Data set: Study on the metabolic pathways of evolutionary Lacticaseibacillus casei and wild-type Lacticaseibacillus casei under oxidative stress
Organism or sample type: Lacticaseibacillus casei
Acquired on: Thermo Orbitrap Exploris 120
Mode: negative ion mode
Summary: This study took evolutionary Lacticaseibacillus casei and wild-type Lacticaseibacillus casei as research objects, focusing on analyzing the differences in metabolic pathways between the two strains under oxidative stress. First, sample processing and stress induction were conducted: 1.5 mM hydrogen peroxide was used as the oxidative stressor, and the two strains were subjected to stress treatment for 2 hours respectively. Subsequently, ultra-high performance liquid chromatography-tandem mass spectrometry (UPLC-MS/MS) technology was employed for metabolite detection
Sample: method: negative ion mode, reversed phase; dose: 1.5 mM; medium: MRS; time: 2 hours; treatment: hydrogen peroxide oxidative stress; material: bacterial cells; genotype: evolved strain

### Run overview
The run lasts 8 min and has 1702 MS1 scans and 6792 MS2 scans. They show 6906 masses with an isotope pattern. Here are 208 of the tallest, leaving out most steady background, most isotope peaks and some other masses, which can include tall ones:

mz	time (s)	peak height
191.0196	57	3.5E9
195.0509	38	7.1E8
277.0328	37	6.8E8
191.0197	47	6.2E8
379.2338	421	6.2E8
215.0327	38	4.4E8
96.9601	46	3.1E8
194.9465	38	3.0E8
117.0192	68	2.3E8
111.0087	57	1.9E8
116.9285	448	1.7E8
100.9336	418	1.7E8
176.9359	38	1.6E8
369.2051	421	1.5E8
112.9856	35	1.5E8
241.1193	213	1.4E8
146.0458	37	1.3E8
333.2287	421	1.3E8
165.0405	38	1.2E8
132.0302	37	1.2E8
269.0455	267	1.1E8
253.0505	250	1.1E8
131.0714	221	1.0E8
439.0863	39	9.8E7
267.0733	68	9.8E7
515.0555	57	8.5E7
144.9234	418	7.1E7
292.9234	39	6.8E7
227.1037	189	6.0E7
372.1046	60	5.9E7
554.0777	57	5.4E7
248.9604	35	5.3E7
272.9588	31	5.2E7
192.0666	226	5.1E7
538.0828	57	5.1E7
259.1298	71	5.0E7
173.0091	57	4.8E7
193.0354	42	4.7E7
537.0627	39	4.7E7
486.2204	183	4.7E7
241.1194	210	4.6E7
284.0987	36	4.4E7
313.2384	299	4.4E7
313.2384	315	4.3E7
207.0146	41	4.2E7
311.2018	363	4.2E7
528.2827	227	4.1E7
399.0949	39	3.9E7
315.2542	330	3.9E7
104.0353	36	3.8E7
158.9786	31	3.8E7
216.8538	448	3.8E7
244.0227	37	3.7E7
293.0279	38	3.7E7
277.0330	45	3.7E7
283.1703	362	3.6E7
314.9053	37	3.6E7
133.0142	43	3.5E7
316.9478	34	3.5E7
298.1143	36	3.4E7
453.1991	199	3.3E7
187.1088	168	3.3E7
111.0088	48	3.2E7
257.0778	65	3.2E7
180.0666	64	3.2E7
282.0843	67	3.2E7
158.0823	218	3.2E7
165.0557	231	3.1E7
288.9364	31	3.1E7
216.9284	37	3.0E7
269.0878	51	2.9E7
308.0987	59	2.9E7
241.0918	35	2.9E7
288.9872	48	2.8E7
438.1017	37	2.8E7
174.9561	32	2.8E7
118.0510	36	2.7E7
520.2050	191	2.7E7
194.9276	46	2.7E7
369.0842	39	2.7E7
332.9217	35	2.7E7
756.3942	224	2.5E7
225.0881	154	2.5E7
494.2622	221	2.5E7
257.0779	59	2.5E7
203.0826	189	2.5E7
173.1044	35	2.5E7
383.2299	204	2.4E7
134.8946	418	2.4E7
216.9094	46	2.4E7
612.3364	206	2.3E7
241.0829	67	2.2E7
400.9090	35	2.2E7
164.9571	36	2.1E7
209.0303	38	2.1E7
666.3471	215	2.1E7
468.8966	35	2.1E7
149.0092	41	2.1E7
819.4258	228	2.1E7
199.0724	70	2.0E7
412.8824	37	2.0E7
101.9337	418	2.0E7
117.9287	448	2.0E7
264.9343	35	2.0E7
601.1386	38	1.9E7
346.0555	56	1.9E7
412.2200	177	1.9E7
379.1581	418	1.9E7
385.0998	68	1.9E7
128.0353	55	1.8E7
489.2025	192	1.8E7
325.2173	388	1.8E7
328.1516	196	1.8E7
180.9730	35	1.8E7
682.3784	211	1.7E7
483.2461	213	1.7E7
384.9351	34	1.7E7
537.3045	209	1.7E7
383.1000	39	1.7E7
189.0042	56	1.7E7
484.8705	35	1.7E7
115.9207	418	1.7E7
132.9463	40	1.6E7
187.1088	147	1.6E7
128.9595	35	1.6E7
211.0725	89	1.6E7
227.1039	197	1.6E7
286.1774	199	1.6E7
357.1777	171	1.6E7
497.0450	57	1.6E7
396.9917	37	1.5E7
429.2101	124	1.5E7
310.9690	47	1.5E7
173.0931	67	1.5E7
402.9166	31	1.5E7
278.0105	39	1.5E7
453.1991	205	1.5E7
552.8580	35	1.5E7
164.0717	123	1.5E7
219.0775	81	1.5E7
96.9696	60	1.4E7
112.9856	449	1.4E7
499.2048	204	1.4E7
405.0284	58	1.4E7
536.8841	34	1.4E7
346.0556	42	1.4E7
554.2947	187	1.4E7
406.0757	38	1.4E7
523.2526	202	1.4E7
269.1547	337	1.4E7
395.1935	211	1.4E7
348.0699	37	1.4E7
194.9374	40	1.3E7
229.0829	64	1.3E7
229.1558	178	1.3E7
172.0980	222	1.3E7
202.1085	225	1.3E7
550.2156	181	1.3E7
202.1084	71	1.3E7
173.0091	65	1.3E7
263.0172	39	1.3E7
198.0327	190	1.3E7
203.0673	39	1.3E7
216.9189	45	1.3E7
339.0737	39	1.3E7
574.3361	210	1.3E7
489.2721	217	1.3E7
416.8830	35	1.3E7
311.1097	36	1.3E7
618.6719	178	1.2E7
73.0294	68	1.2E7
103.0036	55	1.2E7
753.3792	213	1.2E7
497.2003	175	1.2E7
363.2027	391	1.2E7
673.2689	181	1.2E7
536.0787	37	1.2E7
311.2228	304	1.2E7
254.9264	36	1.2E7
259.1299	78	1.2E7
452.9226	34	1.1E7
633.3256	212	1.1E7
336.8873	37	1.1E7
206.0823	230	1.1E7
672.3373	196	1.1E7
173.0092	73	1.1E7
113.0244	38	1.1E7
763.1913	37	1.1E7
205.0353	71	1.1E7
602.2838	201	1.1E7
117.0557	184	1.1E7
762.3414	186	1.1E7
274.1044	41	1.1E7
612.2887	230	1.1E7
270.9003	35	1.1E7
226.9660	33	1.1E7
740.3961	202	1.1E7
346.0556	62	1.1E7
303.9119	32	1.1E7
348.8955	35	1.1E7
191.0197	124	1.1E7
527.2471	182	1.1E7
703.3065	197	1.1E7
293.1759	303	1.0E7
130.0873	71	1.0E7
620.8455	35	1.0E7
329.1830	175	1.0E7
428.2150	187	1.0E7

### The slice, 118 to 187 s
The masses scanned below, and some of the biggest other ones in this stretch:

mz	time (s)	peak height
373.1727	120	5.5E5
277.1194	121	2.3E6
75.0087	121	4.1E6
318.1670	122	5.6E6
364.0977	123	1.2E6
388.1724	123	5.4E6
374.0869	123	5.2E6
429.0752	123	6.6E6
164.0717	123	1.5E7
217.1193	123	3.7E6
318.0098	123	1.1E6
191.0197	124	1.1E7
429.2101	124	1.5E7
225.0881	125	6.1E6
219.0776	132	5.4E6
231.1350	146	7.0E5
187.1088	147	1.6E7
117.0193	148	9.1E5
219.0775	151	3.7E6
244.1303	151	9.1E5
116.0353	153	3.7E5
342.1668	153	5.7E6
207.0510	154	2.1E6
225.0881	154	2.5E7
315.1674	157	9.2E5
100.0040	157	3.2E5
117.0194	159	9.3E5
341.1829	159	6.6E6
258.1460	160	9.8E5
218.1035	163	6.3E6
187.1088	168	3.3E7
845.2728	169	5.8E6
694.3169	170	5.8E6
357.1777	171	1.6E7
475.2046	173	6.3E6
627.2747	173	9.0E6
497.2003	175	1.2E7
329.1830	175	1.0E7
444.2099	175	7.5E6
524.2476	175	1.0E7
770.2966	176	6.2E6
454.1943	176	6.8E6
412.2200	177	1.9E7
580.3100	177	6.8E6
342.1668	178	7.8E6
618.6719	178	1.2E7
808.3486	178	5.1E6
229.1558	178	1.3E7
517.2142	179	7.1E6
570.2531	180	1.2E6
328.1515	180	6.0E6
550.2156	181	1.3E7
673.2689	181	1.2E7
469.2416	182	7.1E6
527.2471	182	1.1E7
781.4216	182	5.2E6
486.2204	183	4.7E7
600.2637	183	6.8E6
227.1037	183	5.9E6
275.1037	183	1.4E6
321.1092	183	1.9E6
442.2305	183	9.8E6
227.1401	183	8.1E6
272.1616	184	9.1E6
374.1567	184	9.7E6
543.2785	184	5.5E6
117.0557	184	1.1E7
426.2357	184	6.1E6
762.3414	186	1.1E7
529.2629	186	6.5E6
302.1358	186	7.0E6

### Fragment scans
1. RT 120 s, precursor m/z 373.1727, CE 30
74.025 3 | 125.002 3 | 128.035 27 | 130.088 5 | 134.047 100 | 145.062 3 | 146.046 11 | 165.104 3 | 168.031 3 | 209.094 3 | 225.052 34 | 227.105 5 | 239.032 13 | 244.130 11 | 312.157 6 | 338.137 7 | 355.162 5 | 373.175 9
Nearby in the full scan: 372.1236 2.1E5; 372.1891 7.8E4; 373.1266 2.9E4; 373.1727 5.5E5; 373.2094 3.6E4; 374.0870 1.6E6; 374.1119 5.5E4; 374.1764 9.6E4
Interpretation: Composition C15H25N4O7-; not identified further. Another ion of the same compound would help confirm this.

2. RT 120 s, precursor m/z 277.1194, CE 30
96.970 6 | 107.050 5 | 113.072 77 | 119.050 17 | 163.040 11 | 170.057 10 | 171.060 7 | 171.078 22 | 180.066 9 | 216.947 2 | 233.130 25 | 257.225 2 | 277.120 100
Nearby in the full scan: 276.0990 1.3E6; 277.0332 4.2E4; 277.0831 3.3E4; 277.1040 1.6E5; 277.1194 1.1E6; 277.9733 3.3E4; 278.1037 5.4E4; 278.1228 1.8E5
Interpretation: Tentatively prolyltyrosine, O=C(O)C(Cc1ccc(O)cc1)NC(=O)C1CCCN1 or a related isomer (C14H18N2O4, [M-H]-). Likely class: Carboxylic acids and derivatives.
Peak formulas, by exact mass:
107.050: C7H7O-
113.072: C5H9N2O-
119.050: C8H7O-
163.040: C9H7O3-
171.078: C7H11N2O3-
180.066: C9H10NO3- (loss of C5H7NO)
233.130: C13H17N2O2- (loss of CO2)
277.120: C14H17N2O4- precursor

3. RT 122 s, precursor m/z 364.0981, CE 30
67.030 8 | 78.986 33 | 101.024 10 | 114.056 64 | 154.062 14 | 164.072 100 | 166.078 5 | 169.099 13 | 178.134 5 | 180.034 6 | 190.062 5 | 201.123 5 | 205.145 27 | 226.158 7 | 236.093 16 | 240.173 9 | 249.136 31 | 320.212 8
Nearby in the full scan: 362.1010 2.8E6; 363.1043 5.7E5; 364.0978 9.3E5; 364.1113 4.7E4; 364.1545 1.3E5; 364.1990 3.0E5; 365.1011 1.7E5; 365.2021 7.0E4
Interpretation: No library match. Formula: undetermined. Low-mass fragments fit 169.099 C8H13N2O2-, 154.062 C6H8N3O2-, 114.056 C5H8NO2-, 101.024 C4H5O3-, 67.030 C3H3N2-.

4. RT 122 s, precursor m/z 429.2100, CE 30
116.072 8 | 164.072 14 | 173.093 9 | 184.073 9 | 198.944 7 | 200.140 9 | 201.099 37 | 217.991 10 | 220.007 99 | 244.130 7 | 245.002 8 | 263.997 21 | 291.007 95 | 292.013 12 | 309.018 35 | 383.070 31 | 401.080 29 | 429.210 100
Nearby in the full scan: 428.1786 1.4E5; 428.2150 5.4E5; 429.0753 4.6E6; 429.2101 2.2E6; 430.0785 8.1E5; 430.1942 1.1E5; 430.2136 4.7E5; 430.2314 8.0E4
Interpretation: Ion C17H29N6O7-, likely [M-H]- of C17H30N6O7; structure open. The spectrum may be mixed.

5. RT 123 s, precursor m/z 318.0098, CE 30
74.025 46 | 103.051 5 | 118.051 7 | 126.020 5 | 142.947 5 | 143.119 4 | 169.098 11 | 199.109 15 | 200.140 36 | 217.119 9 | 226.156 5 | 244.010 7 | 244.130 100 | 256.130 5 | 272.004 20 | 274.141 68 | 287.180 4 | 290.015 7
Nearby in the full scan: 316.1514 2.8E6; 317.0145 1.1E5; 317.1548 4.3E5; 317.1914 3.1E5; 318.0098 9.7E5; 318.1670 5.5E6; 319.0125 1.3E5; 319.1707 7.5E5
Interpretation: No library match. Formula: undetermined. Low-mass fragments fit 74.025 C2H4NO2-. Possible markers: 74.025 (glycinate). The spectrum may be mixed.

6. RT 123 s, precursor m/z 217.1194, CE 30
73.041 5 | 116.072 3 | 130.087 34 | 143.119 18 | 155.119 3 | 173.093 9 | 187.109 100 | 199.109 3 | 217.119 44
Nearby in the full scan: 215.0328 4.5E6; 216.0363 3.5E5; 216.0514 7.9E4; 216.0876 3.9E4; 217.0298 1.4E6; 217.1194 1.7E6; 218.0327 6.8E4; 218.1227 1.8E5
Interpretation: Likely Serylleucine, CC(C)CC(NC(=O)C(N)CO)C(=O)O or a close isomer (C9H18N2O4, [M-H]-). Likely class: Carboxylic acids and derivatives.
Chance of each structure for C9H18N2O4 [M-H]-:
Serylleucine, CC(C)CC(NC(=O)C(N)CO)C(=O)O: 39%
Ser-Ile, CCC(C)C(NC(=O)C(N)CO)C(=O)O: 12%
other: 49%
Peak formulas, by exact mass:
73.041: C2H5N2O-
130.087: C6H12NO2- (loss of C3H5NO2)
143.119: C7H15N2O- (loss of C2H2O3)
173.093: C7H13N2O3- (loss of C2H4O)
187.109: C8H15N2O3- (loss of CH2O)
217.119: C9H17N2O4- precursor

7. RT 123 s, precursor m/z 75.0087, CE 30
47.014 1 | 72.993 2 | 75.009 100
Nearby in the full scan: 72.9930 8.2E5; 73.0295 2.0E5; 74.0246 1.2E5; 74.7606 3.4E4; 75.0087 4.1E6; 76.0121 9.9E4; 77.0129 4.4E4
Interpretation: Composition C2H3O3-; not identified further. May be an in-source fragment.

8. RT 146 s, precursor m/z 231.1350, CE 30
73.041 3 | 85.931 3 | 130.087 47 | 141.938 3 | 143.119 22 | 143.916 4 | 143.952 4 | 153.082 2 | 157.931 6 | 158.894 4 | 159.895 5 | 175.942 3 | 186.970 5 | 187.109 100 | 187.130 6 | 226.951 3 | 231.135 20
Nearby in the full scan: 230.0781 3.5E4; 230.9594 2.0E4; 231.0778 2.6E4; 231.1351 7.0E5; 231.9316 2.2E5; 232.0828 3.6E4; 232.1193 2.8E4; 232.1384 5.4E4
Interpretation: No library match. Formula candidates: C10H19N2O4- 0.76. Top candidate: [M-H]- of C10H20N2O4. Under C10H19N2O4-: fragment formulas: 187.109 C8H15N2O3-, 143.119 C7H15N2O-, 130.087 C6H12NO2-.

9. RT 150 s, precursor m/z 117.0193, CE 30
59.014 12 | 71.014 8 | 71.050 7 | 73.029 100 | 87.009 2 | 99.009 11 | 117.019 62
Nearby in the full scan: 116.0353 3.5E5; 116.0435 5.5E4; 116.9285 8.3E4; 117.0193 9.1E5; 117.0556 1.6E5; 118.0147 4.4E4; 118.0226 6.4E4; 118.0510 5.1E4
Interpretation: Composition C4H5O4-; not identified further.
Peak formulas, by exact mass:
59.014: C2H3O2- (loss of C2H2O2)
71.014: C3H3O2- (loss of CH2O2)
73.029: C3H5O2- (loss of CO2)
99.009: C4H3O3- (loss of H2O)
117.019: C4H5O4- precursor

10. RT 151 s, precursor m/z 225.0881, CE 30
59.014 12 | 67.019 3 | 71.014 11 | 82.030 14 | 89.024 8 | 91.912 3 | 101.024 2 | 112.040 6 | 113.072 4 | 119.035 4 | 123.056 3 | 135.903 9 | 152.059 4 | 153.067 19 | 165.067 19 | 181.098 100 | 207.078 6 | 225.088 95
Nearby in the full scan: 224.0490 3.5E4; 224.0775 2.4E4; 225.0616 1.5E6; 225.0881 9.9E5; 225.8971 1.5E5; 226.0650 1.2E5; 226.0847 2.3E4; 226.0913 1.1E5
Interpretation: Composition C10H13N2O4-; not identified further.
Peak formulas, by exact mass:
59.014: C2H3O2-
71.014: C3H3O2-
82.030: C4H4NO-
89.024: C3H5O3-
112.040: C5H6NO2-
113.072: C5H9N2O-
153.067: C7H9N2O2- (loss of C3H4O2)
165.067: C8H9N2O2- (loss of C2H4O2)
181.098: C9H13N2O2- (loss of CO2)
207.078: C10H11N2O3- (loss of H2O)
225.088: C10H13N2O4- precursor

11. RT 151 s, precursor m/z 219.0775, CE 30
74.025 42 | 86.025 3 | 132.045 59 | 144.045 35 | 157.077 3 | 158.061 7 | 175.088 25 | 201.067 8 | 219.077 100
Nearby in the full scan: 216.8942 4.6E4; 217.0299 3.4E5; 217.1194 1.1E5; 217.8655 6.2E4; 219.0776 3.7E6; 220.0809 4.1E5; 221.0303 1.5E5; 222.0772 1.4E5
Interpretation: Composition C11H11N2O3-; not identified further. Likely class: Indoles and derivatives.
Peak formulas, by exact mass:
74.025: C2H4NO2-
86.025: C3H4NO2-
132.045: C8H6NO- (loss of C3H5NO2)
144.045: C9H6NO- (loss of C2H5NO2)
157.077: C10H9N2- (loss of CH2O3)
158.061: C10H8NO- (loss of CH3NO2)
175.088: C10H11N2O- (loss of CO2)
201.067: C11H9N2O2- (loss of H2O)
219.077: C11H11N2O3- precursor

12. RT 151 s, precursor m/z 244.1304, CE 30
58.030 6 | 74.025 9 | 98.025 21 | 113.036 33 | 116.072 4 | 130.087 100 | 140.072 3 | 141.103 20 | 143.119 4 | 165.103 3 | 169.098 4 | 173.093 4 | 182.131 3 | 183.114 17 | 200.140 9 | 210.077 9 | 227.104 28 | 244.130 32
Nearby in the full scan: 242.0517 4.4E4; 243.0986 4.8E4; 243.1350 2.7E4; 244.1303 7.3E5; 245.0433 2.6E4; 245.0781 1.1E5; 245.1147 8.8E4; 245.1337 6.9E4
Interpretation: Composition C10H18N3O4-; not identified further. Likely class: Carboxylic acids and derivatives.
Peak formulas, by exact mass:
58.030: C2H4NO-
74.025: C2H4NO2-
98.025: C4H4NO2-
113.036: C4H5N2O2-
116.072: C5H10NO2-
130.087: C6H12NO2-
141.103: C7H13N2O-
173.093: C7H13N2O3- (loss of C3H5NO)
183.114: C9H15N2O2- (loss of CH3NO2)
200.140: C9H18N3O2- (loss of CO2)
227.104: C10H15N2O4- (loss of NH3)
244.130: C10H18N3O4- precursor

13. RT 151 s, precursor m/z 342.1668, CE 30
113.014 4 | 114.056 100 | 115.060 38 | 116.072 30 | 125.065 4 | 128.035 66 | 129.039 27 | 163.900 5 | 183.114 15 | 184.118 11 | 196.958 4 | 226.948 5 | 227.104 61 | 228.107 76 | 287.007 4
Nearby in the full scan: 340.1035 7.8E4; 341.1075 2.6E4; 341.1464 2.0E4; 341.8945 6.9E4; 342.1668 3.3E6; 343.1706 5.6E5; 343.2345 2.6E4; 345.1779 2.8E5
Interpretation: Ion C15H24N3O6-, likely [M-H]- of C15H25N3O6; structure open.
Chance of each structure for C15H25N3O6 [M-H]-:
Val-Glu-Pro, CC(C)C(N)C(=O)NC(CCC(=O)O)C(=O)N1CCCC1C(=O)O: 18%
other: 82%
Peak formulas, by exact mass:
114.056: C5H8NO2-
116.072: C5H10NO2-
128.035: C5H6NO3-
183.114: C9H15N2O2-
227.104: C10H15N2O4-

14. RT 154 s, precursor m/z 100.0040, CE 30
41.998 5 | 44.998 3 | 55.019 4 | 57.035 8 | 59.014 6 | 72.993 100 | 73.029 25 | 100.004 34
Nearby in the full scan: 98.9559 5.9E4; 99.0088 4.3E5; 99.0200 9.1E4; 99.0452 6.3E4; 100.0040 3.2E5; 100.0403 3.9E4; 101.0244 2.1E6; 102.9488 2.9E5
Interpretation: Ion C3H2NO3-, likely [M-H]- of C3H3NO3; structure open.
Chance of each structure for C3H3NO3 [M-H]-:
2-cyano-2-hydroxyacetic acid, N#CC(O)C(=O)O (in silico): 15%
[C-]#[N+]C(O)C(=O)O (in silico): 5%
other: 80%
Peak formulas, by exact mass:
41.998: CNO- (loss of C2H2O2)
72.993: C2HO3- (loss of HCN)
100.004: C3H2NO3- precursor

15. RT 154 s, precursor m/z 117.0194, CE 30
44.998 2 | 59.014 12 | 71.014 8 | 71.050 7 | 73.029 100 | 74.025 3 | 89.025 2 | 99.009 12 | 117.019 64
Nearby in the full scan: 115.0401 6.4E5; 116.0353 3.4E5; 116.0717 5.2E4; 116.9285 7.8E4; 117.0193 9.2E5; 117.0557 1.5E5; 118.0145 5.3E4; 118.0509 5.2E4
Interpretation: Composition C4H5O4-; not identified further.
Peak formulas, by exact mass:
59.014: C2H3O2- (loss of C2H2O2)
71.014: C3H3O2- (loss of CH2O2)
73.029: C3H5O2- (loss of CO2)
99.009: C4H3O3- (loss of H2O)
117.019: C4H5O4- precursor

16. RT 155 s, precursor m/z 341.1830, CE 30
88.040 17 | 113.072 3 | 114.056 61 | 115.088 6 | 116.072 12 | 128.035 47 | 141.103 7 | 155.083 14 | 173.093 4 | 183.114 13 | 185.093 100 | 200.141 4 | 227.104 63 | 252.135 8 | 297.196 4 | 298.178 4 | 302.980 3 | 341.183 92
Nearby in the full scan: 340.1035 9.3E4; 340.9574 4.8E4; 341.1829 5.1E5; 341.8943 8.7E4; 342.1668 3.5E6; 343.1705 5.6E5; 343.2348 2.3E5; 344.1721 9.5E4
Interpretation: Ion C15H25N4O5-, likely [M-H]- of C15H26N4O5; structure open. Likely class: Polypeptides.
Chance of each structure for C15H26N4O5 [M-H]-:
CC(NC(=O)C1CCCN1C(=O)CNC(=O)C(N)C(C)C)C(=O)O (in silico): 19%
other: 81%
Peak formulas, by exact mass:
88.040: C3H6NO2-
114.056: C5H8NO2-
115.088: C5H11N2O-
116.072: C5H10NO2-
128.035: C5H6NO3-
141.103: C7H13N2O-
155.083: C7H11N2O2-
183.114: C9H15N2O2-
185.093: C8H13N2O3-
227.104: C10H15N2O4-
252.135: C12H18N3O3- (loss of C3H7NO2)
341.183: C15H25N4O5- precursor

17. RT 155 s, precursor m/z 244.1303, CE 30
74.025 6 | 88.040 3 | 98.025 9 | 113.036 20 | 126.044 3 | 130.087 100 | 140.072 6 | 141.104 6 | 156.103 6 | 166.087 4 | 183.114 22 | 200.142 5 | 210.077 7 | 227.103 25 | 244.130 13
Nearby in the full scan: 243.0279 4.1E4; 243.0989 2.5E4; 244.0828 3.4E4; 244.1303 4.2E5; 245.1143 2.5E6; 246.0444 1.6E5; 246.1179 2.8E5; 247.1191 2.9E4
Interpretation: Composition C10H18N3O4-; not identified further. Likely class: Carboxylic acids and derivatives.
Peak formulas, by exact mass:
74.025: C2H4NO2-
98.025: C4H4NO2-
113.036: C4H5N2O2-
130.087: C6H12NO2-
140.072: C7H10NO2-
141.104: C7H13N2O-
156.103: C8H14NO2- (loss of C2H4N2O2)
183.114: C9H15N2O2- (loss of CH3NO2)
227.103: C10H15N2O4- (loss of NH3)
244.130: C10H18N3O4- precursor

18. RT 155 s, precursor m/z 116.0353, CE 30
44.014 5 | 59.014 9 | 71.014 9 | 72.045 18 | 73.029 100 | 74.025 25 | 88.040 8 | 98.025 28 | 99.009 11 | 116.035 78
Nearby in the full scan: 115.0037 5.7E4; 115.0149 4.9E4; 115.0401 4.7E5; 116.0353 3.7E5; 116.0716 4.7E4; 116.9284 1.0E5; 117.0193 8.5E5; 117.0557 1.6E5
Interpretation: Ion C4H6NO3-, likely [M-H]- of C4H7NO3; structure open.
Chance of each structure for C4H7NO3 [M-H]-:
Succinamic acid, NC(=O)CCC(=O)O: 10%
other: 90%
Peak formulas, by exact mass:
44.014: CH2NO- (loss of C3H4O2)
59.014: C2H3O2- (loss of C2H3NO)
71.014: C3H3O2- (loss of CH3NO)
72.045: C3H6NO- (loss of CO2)
73.029: C3H5O2- (loss of HNCO)
74.025: C2H4NO2- (loss of C2H2O)
88.040: C3H6NO2- (loss of CO)
98.025: C4H4NO2- (loss of H2O)
99.009: C4H3O3- (loss of NH3)
116.035: C4H6NO3- precursor

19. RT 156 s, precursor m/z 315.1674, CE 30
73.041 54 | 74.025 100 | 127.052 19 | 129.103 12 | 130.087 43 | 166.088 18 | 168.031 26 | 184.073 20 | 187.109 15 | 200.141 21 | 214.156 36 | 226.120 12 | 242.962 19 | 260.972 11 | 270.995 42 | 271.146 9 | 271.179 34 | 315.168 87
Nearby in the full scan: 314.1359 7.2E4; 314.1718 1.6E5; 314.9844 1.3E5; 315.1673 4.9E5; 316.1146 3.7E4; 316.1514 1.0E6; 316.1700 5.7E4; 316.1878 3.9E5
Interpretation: Ion C13H23N4O5-, likely [M-H]- of C13H24N4O5; structure open. Likely class: Polypeptides.
Peak formulas, by exact mass:
73.041: C2H5N2O-
74.025: C2H4NO2-
127.052: C5H7N2O2-
129.103: C6H13N2O-
130.087: C6H12NO2-
166.088: C9H12NO2-
168.031: C7H6NO4-
184.073: C7H10N3O3-
187.109: C8H15N2O3-
200.141: C9H18N3O2-
214.156: C10H20N3O2-
226.120: C10H16N3O3- (loss of C3H7NO2)
315.168: C13H23N4O5- precursor

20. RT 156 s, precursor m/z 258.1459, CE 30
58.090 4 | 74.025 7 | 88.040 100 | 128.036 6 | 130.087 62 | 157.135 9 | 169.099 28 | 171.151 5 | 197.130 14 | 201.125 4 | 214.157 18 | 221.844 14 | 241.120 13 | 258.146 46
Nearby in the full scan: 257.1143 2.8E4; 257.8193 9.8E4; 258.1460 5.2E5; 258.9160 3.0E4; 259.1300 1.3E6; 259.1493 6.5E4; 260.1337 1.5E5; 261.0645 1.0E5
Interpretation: Composition C11H20N3O4-; not identified further.
Peak formulas, by exact mass:
74.025: C2H4NO2-
88.040: C3H6NO2-
128.036: C5H6NO3-
130.087: C6H12NO2-
157.135: C8H17N2O-
169.099: C8H13N2O2- (loss of C3H7NO2)
171.151: C9H19N2O- (loss of C2HNO3)
197.130: C10H17N2O2- (loss of CH3NO2)
214.157: C10H20N3O2- (loss of CO2)
241.120: C11H17N2O4- (loss of NH3)
258.146: C11H20N3O4- precursor

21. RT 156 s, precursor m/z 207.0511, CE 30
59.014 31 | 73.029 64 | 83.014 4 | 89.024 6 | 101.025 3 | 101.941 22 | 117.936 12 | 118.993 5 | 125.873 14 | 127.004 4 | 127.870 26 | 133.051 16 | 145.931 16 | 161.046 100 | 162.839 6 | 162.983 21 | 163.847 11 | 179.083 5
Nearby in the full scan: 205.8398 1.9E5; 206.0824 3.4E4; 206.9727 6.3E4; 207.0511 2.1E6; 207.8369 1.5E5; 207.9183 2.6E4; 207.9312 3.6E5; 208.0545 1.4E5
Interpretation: Composition C7H11O7-; not identified further.
Peak formulas, by exact mass:
59.014: C2H3O2-
73.029: C3H5O2-
89.024: C3H5O3-
133.051: C5H9O4- (loss of C2H2O3)
161.046: C6H9O5- (loss of CH2O2)

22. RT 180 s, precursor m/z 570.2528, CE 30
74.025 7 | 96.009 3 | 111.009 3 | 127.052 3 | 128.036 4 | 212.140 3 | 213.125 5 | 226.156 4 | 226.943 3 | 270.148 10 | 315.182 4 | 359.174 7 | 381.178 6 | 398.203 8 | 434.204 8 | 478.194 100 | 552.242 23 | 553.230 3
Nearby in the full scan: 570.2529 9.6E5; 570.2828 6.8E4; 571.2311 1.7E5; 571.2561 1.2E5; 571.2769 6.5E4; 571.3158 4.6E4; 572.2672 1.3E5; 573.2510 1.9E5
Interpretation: Tentative composition C23H36N7O10-. Another ion of the same compound would help confirm this.
Peak formulas, by exact mass:
74.025: C2H4NO2-
128.036: C5H6NO3-
213.125: C10H17N2O3-
270.148: C13H16N7-
381.178: C17H25N4O6-
478.194: C21H28N5O8- (loss of C2H8N2O2)
552.242: C23H34N7O9- (loss of H2O)

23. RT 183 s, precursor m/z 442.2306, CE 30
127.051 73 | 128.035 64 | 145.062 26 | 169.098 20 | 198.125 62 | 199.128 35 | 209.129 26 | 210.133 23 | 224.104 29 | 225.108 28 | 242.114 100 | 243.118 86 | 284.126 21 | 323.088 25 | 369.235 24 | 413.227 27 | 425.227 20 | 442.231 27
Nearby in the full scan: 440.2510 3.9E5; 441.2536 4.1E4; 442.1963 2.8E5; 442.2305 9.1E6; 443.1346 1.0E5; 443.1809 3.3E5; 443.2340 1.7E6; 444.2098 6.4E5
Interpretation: Ion C19H32N5O7-, likely [M-H]- of C19H33N5O7; structure open.
Peak formulas, by exact mass:
127.051: C5H7N2O2-
128.035: C5H6NO3-
145.062: C5H9N2O3-
169.098: C8H13N2O2-
198.125: C9H16N3O2-
209.129: C11H17N2O2-
224.104: C10H14N3O3-
242.114: C10H16N3O4-
284.126: C12H18N3O5-
413.227: C18H31N5O6-•
425.227: C19H31N5O6-•
442.231: C19H32N5O7- precursor

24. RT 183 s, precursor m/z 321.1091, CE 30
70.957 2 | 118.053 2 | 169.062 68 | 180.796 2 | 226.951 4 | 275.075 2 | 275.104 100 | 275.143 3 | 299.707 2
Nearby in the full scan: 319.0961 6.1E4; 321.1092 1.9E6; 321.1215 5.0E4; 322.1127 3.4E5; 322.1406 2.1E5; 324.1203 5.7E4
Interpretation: Composition C15H17N2O6-; not identified further.
Peak formulas, by exact mass:
169.062: C7H9N2O3-
275.104: C14H15N2O4- (loss of CH2O2)

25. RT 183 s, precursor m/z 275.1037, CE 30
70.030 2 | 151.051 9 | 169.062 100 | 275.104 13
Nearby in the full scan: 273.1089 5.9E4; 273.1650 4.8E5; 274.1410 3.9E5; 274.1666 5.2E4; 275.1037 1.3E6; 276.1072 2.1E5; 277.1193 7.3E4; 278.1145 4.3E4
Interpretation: Comes out with scan 24, whose fragments include this mass, so it may be a piece formed before the scan. Going by this scan only: Composition C14H15N2O4-; not identified further. Likely class: Carboxylic acids and derivatives.
Peak formulas, by exact mass:
151.051: C7H7N2O2-
169.062: C7H9N2O3-
275.104: C14H15N2O4- precursor

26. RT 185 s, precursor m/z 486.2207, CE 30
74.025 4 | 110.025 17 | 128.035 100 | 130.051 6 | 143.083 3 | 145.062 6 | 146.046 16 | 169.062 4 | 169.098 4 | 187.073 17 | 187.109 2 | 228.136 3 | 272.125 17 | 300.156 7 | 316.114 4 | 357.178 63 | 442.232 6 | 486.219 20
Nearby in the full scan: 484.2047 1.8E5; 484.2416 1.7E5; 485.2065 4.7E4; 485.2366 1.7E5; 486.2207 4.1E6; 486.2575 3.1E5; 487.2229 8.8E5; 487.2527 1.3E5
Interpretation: Composition C20H32N5O9-; not identified further. May be an in-source fragment.
Peak formulas, by exact mass:
110.025: C5H4NO2-
128.035: C5H6NO3-
130.051: C5H8NO3-
145.062: C5H9N2O3-
146.046: C5H8NO4-
169.062: C7H9N2O3-
169.098: C8H13N2O2-
187.073: C7H11N2O4-
272.125: C11H18N3O5-
300.156: C13H22N3O5-
316.114: C12H18N3O7-
357.178: C15H25N4O6-
442.232: C19H32N5O7- (loss of CO2)
486.219: C20H32N5O9- precursor

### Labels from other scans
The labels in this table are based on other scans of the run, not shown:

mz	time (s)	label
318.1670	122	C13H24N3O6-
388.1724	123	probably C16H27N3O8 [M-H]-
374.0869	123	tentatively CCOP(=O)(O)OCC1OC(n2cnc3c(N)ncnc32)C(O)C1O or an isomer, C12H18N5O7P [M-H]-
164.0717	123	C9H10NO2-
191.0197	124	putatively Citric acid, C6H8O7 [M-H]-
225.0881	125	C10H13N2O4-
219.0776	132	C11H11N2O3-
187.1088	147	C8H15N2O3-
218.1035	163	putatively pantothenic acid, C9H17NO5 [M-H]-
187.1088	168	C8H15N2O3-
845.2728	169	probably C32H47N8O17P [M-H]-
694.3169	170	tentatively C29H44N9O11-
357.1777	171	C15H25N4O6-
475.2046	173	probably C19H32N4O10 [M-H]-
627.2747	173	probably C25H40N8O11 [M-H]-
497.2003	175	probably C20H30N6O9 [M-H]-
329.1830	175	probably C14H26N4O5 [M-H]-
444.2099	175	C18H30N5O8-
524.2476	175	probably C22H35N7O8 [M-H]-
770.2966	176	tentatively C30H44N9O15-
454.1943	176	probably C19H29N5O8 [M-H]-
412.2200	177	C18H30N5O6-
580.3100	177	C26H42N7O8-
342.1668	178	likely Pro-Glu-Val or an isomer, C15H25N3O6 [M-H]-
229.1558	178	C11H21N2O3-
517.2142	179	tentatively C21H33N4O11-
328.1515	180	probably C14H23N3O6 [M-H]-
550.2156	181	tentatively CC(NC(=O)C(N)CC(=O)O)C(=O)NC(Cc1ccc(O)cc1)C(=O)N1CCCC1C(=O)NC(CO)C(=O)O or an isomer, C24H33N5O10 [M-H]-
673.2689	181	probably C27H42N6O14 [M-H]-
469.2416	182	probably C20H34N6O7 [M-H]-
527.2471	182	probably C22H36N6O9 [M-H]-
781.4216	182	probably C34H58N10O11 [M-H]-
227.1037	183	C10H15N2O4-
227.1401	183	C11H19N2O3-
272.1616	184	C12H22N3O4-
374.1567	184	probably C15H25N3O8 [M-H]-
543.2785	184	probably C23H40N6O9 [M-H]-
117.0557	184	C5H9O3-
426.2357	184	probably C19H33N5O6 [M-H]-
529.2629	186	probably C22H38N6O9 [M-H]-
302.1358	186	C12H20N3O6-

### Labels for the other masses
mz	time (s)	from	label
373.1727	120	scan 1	probably C15H25N4O7-
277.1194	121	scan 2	tentatively prolyltyrosine or an isomer, C14H18N2O4 [M-H]-
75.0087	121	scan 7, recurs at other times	probably C2H3O3- (perhaps background, or a peak's tail)
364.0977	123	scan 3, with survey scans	probably an isotope peak of 362.1010
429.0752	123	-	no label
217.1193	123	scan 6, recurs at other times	likely Serylleucine or an isomer, C9H18N2O4 [M-H]- (perhaps background, or a peak's tail)
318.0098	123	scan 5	no label
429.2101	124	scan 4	probably C17H30N6O7 [M-H]- (the spectrum may be mixed)
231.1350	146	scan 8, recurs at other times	no label (perhaps background, or a peak's tail)
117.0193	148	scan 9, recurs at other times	C4H5O4- (perhaps background, or a peak's tail)
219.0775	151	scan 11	C11H11N2O3-
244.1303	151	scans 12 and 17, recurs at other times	C10H18N3O4- (perhaps background, or a peak's tail)
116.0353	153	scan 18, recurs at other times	probably C4H7NO3 [M-H]- (perhaps background, or a peak's tail)
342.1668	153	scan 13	probably C15H25N3O6 [M-H]-
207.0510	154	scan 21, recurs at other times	C7H11O7- (perhaps background, or a peak's tail)
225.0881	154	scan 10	C10H13N2O4-
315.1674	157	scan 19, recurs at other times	probably C13H24N4O5 [M-H]- (perhaps background, or a peak's tail)
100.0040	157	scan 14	probably C3H3NO3 [M-H]-
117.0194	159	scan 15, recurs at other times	C4H5O4- (perhaps background, or a peak's tail)
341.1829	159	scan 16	probably C15H26N4O5 [M-H]-
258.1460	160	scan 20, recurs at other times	C11H20N3O4- (perhaps background, or a peak's tail)
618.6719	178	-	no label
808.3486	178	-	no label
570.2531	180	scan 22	tentatively C23H36N7O10-
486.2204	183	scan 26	C20H32N5O9-
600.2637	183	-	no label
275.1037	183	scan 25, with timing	C14H15N2O4-, probably an in-source fragment of the molecule that gives 321.1092 (C15H17N2O6-)
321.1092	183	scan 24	C15H17N2O6-
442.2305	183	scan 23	probably C19H33N5O7 [M-H]-
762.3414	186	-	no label